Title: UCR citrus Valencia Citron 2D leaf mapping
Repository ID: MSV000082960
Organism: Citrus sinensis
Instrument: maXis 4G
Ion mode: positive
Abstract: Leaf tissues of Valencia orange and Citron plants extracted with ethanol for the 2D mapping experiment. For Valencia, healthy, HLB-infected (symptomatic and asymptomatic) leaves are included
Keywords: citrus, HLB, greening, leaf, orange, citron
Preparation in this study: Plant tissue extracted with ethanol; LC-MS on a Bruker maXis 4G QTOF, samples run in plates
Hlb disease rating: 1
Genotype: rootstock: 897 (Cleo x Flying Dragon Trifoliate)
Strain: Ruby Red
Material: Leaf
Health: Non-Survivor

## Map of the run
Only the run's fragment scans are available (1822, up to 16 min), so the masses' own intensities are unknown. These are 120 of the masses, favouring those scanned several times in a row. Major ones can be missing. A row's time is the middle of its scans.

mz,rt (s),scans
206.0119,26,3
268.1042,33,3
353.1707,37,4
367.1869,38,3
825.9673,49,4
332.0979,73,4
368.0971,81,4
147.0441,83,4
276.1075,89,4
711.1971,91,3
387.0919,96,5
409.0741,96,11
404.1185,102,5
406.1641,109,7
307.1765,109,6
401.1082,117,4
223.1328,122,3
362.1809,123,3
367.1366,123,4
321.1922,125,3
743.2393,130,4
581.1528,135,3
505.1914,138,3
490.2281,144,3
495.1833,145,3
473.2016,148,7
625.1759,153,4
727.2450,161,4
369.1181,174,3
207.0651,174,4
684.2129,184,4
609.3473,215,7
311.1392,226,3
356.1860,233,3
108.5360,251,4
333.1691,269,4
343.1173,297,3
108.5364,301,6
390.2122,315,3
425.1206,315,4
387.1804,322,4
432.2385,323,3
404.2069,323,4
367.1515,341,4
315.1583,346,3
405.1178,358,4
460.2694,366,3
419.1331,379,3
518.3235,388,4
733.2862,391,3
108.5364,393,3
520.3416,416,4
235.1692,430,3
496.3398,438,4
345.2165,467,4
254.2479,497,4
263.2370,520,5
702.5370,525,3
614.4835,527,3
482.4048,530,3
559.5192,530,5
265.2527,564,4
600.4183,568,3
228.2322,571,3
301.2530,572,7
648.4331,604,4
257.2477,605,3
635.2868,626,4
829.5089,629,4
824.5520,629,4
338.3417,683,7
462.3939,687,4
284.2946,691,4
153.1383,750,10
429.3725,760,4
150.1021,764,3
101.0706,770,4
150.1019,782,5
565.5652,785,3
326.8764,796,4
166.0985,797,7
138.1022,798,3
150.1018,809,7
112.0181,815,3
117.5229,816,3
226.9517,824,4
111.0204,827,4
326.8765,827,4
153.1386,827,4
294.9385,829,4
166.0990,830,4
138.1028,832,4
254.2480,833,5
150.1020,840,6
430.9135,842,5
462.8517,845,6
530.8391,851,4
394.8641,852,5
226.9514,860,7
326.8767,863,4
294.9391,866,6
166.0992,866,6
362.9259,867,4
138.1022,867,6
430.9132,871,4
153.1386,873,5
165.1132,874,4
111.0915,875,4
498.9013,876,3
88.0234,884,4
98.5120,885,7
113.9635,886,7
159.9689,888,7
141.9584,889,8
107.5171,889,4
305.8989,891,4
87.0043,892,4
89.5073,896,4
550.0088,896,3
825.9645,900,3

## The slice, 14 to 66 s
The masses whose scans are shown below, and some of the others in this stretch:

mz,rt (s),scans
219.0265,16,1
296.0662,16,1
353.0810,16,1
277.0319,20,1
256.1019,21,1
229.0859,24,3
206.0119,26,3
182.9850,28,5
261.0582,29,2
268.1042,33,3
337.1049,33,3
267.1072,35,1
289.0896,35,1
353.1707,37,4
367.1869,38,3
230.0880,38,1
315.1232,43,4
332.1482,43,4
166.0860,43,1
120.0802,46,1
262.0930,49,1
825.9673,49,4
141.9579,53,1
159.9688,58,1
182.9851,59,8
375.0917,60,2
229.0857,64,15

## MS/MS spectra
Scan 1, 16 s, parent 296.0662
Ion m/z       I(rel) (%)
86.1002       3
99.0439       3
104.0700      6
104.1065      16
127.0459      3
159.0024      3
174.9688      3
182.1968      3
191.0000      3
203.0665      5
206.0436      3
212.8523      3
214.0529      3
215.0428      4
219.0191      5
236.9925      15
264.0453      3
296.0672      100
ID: Losses from the precursor: C3H9N to 236.9925. Low-mass fragments fit 99.0439 C5H7O2+.

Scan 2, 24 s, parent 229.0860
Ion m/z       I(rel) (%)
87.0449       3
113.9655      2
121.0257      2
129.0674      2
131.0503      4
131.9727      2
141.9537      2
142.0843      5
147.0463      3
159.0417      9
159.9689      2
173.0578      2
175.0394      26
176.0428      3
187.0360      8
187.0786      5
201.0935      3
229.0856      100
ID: Composition C14H13O3+; not identified further.

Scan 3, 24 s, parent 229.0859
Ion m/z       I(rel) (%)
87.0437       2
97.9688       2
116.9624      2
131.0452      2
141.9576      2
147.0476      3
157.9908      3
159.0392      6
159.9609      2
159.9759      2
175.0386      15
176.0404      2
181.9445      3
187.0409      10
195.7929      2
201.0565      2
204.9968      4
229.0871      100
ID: Composition C14H13O3+; not identified further.

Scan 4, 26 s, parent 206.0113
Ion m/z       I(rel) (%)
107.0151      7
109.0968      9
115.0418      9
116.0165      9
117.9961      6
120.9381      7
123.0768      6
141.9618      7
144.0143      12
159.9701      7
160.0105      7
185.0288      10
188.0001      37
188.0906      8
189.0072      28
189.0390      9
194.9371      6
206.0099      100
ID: Losses from the precursor: H2O to 188.0001, C2H6O to 159.9701.

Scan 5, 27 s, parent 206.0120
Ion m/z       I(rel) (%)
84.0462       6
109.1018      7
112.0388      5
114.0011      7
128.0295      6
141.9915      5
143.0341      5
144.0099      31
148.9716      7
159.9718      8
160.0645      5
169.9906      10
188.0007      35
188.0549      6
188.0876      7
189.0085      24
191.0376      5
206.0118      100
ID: Tentative composition C6H8NO5S+. This spectrum alone may not be enough to confirm it.

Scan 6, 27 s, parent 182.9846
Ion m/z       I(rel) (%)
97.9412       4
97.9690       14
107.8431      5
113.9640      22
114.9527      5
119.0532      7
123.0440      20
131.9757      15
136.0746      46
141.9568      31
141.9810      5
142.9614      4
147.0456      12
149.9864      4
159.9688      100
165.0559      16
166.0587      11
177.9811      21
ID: Reads as inorganic or metal-containing ion. Confidence 0.80.

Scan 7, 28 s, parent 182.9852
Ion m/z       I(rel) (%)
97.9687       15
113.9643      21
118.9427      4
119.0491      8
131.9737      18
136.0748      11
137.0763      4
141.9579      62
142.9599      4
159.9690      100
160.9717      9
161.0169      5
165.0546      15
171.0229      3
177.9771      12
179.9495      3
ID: Reads as inorganic or metal-containing ion. Confidence 0.80.

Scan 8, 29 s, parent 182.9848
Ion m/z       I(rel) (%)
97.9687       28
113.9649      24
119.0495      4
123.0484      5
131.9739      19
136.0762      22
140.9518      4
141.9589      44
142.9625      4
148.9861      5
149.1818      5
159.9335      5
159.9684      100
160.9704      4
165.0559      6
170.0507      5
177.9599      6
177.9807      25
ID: Reads as inorganic or metal-containing ion. Confidence 0.80.

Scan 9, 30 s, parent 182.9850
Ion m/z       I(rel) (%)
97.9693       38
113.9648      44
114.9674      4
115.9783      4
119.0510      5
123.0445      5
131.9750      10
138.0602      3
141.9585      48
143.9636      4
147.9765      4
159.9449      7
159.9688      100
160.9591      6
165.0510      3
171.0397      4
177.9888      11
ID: Reads as inorganic or metal-containing ion. Confidence 0.80.

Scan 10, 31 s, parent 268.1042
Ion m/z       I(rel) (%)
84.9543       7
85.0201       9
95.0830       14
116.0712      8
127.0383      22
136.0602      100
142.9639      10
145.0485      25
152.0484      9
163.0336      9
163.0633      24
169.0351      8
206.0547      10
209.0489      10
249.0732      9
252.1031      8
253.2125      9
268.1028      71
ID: C10H14N5O4+; most likely C10H13N5O4 as [M+H]+. No structure assigned. A better scan would help confirm this. Confidence 0.88.
Chance of each structure for C10H13N5O4 [M+H]+: Adenosine, Nc1ncnc2c1ncn2C1OC(CO)C(O)C1O, p=0.23 | 2-(6-aminopurin-9-yl)-5-(hydroxymethyl)oxolane-2,3-diol, Nc1ncnc2c1ncn2C1(O)OC(CO)CC1O, p=0.05 | 4-(6-aminopurin-9-yl)-2-(hydroxymethyl)oxolane-3,4-diol, Nc1ncnc2c1ncn2C1(O)COC(CO)C1O, p=0.03 | none of these, p=0.69
Peak assignments: 116.0712 C5H10NO2+ (C5H4N4O2 lost) | 127.0383 C6H7O3+ (C4H7N5O lost) | 136.0602 C4H10NO4+ (C6H4N4 lost) | 145.0485 C6H9O4+ (C4H5N5 lost) | 169.0351 C5H5N4O3+ (C5H9NO lost) | 268.1028 C10H14N5O4+ precursor

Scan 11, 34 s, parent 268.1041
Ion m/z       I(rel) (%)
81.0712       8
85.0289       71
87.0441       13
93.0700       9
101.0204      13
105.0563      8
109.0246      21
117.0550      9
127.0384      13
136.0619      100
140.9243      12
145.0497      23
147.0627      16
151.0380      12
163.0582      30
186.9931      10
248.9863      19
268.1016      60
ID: Losses from the precursor: C5H8O4 to 136.0619. Low-mass fragments fit 145.0497 C6H9O4+, 136.0619 C5H6N5+, 93.0700 C7H9+, 87.0441 C4H7O2+. Possible markers: 136.0619 (protonated adenine).

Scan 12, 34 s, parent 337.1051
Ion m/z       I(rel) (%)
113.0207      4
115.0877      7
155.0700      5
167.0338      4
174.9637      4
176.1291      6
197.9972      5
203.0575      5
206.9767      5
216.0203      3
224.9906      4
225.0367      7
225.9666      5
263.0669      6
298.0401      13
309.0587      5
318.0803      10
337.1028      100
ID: Tentative composition C16H21N2O2S2+. A better scan would help confirm this.

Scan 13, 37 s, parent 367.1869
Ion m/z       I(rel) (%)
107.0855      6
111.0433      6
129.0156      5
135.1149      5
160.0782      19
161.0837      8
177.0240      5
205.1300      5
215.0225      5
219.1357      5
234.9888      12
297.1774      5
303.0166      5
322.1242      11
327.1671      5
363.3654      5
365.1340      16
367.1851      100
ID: Composition C18H27N2O6+; not identified further. A better scan would help confirm this.

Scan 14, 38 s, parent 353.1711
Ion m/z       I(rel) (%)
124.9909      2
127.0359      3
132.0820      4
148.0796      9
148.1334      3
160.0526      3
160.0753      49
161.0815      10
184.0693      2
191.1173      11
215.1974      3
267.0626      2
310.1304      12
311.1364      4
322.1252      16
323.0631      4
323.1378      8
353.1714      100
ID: C17H25N2O6+; most likely C17H24N2O6 as [M+H]+. No structure assigned. A better scan would help confirm this. Confidence 0.72.
Chance of each structure for C17H24N2O6 [M+H]+: CNCCc1c[nH]c2ccc(OC3OC(CO)C(O)C(O)C3O)cc12, p=0.14 | none of these, p=0.86
Peak assignments: 148.1334 C7H18NO2+ | 160.0753 C10H10NO+ (C7H15NO5 lost) | 191.1173 C11H15N2O+ (C6H10O5 lost) | 353.1714 C17H25N2O6+ precursor

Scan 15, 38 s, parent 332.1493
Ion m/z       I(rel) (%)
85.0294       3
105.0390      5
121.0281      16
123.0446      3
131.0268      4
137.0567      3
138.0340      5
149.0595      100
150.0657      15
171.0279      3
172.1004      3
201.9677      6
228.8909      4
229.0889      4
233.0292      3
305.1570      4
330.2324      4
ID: C18H22NO5+; most likely C18H18O5 as [M+NH4]+. No structure assigned. A better scan would help confirm this. Confidence 0.71.
Chance of each structure for C18H18O5 [M+NH4]+: Diethylene glycol dibenzoate, O=C(OCCOCCOC(=O)c1ccccc1)c1ccccc1, p=0.32 | none of these, p=0.68
Peak assignments: 121.0281 C7H5O2+ | 149.0595 C9H9O2+ (C9H13NO3 lost)

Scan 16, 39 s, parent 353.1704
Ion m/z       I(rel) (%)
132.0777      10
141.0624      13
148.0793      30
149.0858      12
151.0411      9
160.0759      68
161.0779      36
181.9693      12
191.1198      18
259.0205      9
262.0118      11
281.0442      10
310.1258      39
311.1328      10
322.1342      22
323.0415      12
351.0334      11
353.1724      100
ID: Composition C17H25N2O6+; not identified further. A better scan would help confirm this.

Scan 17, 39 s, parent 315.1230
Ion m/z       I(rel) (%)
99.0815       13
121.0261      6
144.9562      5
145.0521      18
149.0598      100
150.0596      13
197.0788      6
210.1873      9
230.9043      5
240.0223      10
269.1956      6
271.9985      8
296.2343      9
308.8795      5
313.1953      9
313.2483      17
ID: Tentative composition C18H19O5+. A better scan would help confirm this. Confidence 0.84.
Chance of each structure for C18H18O5 [M+H]+: Diethylene glycol dibenzoate, O=C(OCCOCCOC(=O)c1ccccc1)c1ccccc1, p=0.15 | none of these, p=0.85
Peak assignments: 149.0598 C9H9O2+ (C9H10O3 lost)

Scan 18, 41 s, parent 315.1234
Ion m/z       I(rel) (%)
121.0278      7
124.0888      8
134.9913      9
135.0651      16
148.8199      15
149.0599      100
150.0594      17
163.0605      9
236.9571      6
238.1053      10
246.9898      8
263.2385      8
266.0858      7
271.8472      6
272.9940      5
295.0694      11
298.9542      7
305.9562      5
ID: Tentative composition C18H19O5+. A better scan would help confirm this. Confidence 0.83.
Chance of each structure for C18H18O5 [M+H]+: Diethylene glycol dibenzoate, O=C(OCCOCCOC(=O)c1ccccc1)c1ccccc1, p=0.15 | none of these, p=0.85
Peak assignments: 121.0278 C7H5O2+ (C11H14O3 lost) | 135.0651 C5H11O4+ (C13H8O lost) | 149.0599 C9H9O2+ (C9H10O3 lost) | 163.0605 C6H11O5+ (C12H8 lost)

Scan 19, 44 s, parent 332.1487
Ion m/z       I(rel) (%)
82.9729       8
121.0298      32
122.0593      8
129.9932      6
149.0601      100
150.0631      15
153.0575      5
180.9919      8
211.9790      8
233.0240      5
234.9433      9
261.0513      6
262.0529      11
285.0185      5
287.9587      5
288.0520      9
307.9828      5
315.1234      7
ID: C18H22NO5+; most likely C18H18O5 as [M+NH4]+. No structure assigned. A better scan would help confirm this. Confidence 0.71.
Chance of each structure for C18H18O5 [M+NH4]+: Diethylene glycol dibenzoate, O=C(OCCOCCOC(=O)c1ccccc1)c1ccccc1, p=0.32 | none of these, p=0.68
Peak assignments: 149.0601 C9H9O2+ (C9H13NO3 lost)

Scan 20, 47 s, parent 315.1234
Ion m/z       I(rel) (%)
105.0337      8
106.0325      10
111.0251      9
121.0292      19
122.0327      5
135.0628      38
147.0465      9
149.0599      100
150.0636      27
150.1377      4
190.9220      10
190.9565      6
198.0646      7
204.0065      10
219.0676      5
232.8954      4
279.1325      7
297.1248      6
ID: Tentative composition C18H19O5+. A better scan would help confirm this. Confidence 0.83.
Chance of each structure for C18H18O5 [M+H]+: Diethylene glycol dibenzoate, O=C(OCCOCCOC(=O)c1ccccc1)c1ccccc1, p=0.15 | none of these, p=0.85
Peak assignments: 105.0337 C7H5O+ | 121.0292 C7H5O2+ (C11H14O3 lost) | 149.0599 C9H9O2+ (C9H10O3 lost)

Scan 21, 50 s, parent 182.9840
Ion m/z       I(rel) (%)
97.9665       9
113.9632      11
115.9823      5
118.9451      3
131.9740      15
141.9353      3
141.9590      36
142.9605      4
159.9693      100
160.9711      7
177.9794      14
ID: Reads as inorganic or metal-containing ion. Confidence 0.80.

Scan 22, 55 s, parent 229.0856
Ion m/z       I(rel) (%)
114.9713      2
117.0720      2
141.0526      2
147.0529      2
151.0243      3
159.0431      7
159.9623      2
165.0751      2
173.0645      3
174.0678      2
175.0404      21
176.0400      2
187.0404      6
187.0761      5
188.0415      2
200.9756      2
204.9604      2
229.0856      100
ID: Tentative composition C14H13O3+.

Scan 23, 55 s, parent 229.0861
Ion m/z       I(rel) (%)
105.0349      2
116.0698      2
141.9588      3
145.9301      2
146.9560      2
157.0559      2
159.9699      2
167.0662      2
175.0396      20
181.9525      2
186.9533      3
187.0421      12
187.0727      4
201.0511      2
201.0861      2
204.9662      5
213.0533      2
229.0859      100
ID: Tentative composition C14H13O3+.

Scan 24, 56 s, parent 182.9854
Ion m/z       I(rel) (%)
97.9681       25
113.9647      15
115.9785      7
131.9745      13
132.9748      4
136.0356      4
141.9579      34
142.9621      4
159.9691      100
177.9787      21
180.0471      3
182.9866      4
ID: Reads as inorganic or metal-containing ion. Confidence 0.80.

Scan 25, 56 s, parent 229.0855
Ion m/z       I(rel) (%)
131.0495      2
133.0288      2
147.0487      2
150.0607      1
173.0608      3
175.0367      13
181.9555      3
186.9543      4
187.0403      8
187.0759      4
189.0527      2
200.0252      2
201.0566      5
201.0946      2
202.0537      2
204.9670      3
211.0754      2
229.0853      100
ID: Tentative composition C14H13O3+.

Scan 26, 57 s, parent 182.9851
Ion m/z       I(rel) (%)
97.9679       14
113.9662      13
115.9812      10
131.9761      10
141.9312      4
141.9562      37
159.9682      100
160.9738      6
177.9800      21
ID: Reads as inorganic or metal-containing ion. Confidence 0.80.

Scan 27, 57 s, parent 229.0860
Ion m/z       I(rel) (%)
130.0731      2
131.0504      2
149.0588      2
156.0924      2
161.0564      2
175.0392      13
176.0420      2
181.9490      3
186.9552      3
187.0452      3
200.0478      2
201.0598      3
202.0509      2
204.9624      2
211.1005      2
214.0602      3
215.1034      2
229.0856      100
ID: Tentative composition C14H13O3+.

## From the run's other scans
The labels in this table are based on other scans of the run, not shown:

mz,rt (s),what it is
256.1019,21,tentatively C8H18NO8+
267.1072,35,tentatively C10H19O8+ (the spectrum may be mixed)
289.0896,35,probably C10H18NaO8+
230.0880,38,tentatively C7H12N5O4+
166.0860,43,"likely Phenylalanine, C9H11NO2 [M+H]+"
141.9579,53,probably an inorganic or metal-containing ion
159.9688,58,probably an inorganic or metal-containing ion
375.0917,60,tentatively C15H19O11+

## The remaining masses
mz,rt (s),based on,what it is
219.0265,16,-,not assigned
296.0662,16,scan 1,not assigned
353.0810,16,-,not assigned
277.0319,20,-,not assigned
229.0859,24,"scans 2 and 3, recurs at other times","probably C14H13O3+ (perhaps background, or a peak's tail)"
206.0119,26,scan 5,tentatively C6H8NO5S+
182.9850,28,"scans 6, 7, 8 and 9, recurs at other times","probably an inorganic or metal-containing ion (perhaps background, or a peak's tail)"
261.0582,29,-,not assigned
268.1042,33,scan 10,probably C10H13N5O4 [M+H]+
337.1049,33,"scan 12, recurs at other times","tentatively C16H21N2O2S2+ (perhaps background, or a peak's tail)"
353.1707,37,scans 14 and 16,probably C17H24N2O6 [M+H]+
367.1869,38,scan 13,probably C18H27N2O6+
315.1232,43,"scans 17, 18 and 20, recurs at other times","tentatively C18H19O5+ (perhaps background, or a peak's tail)"
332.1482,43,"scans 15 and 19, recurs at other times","probably C18H18O5 [M+NH4]+ (perhaps background, or a peak's tail)"
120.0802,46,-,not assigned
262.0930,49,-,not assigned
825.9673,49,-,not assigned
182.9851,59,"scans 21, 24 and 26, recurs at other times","probably an inorganic or metal-containing ion (perhaps background, or a peak's tail)"
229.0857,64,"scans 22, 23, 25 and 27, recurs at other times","tentatively C14H13O3+ (perhaps background, or a peak's tail)"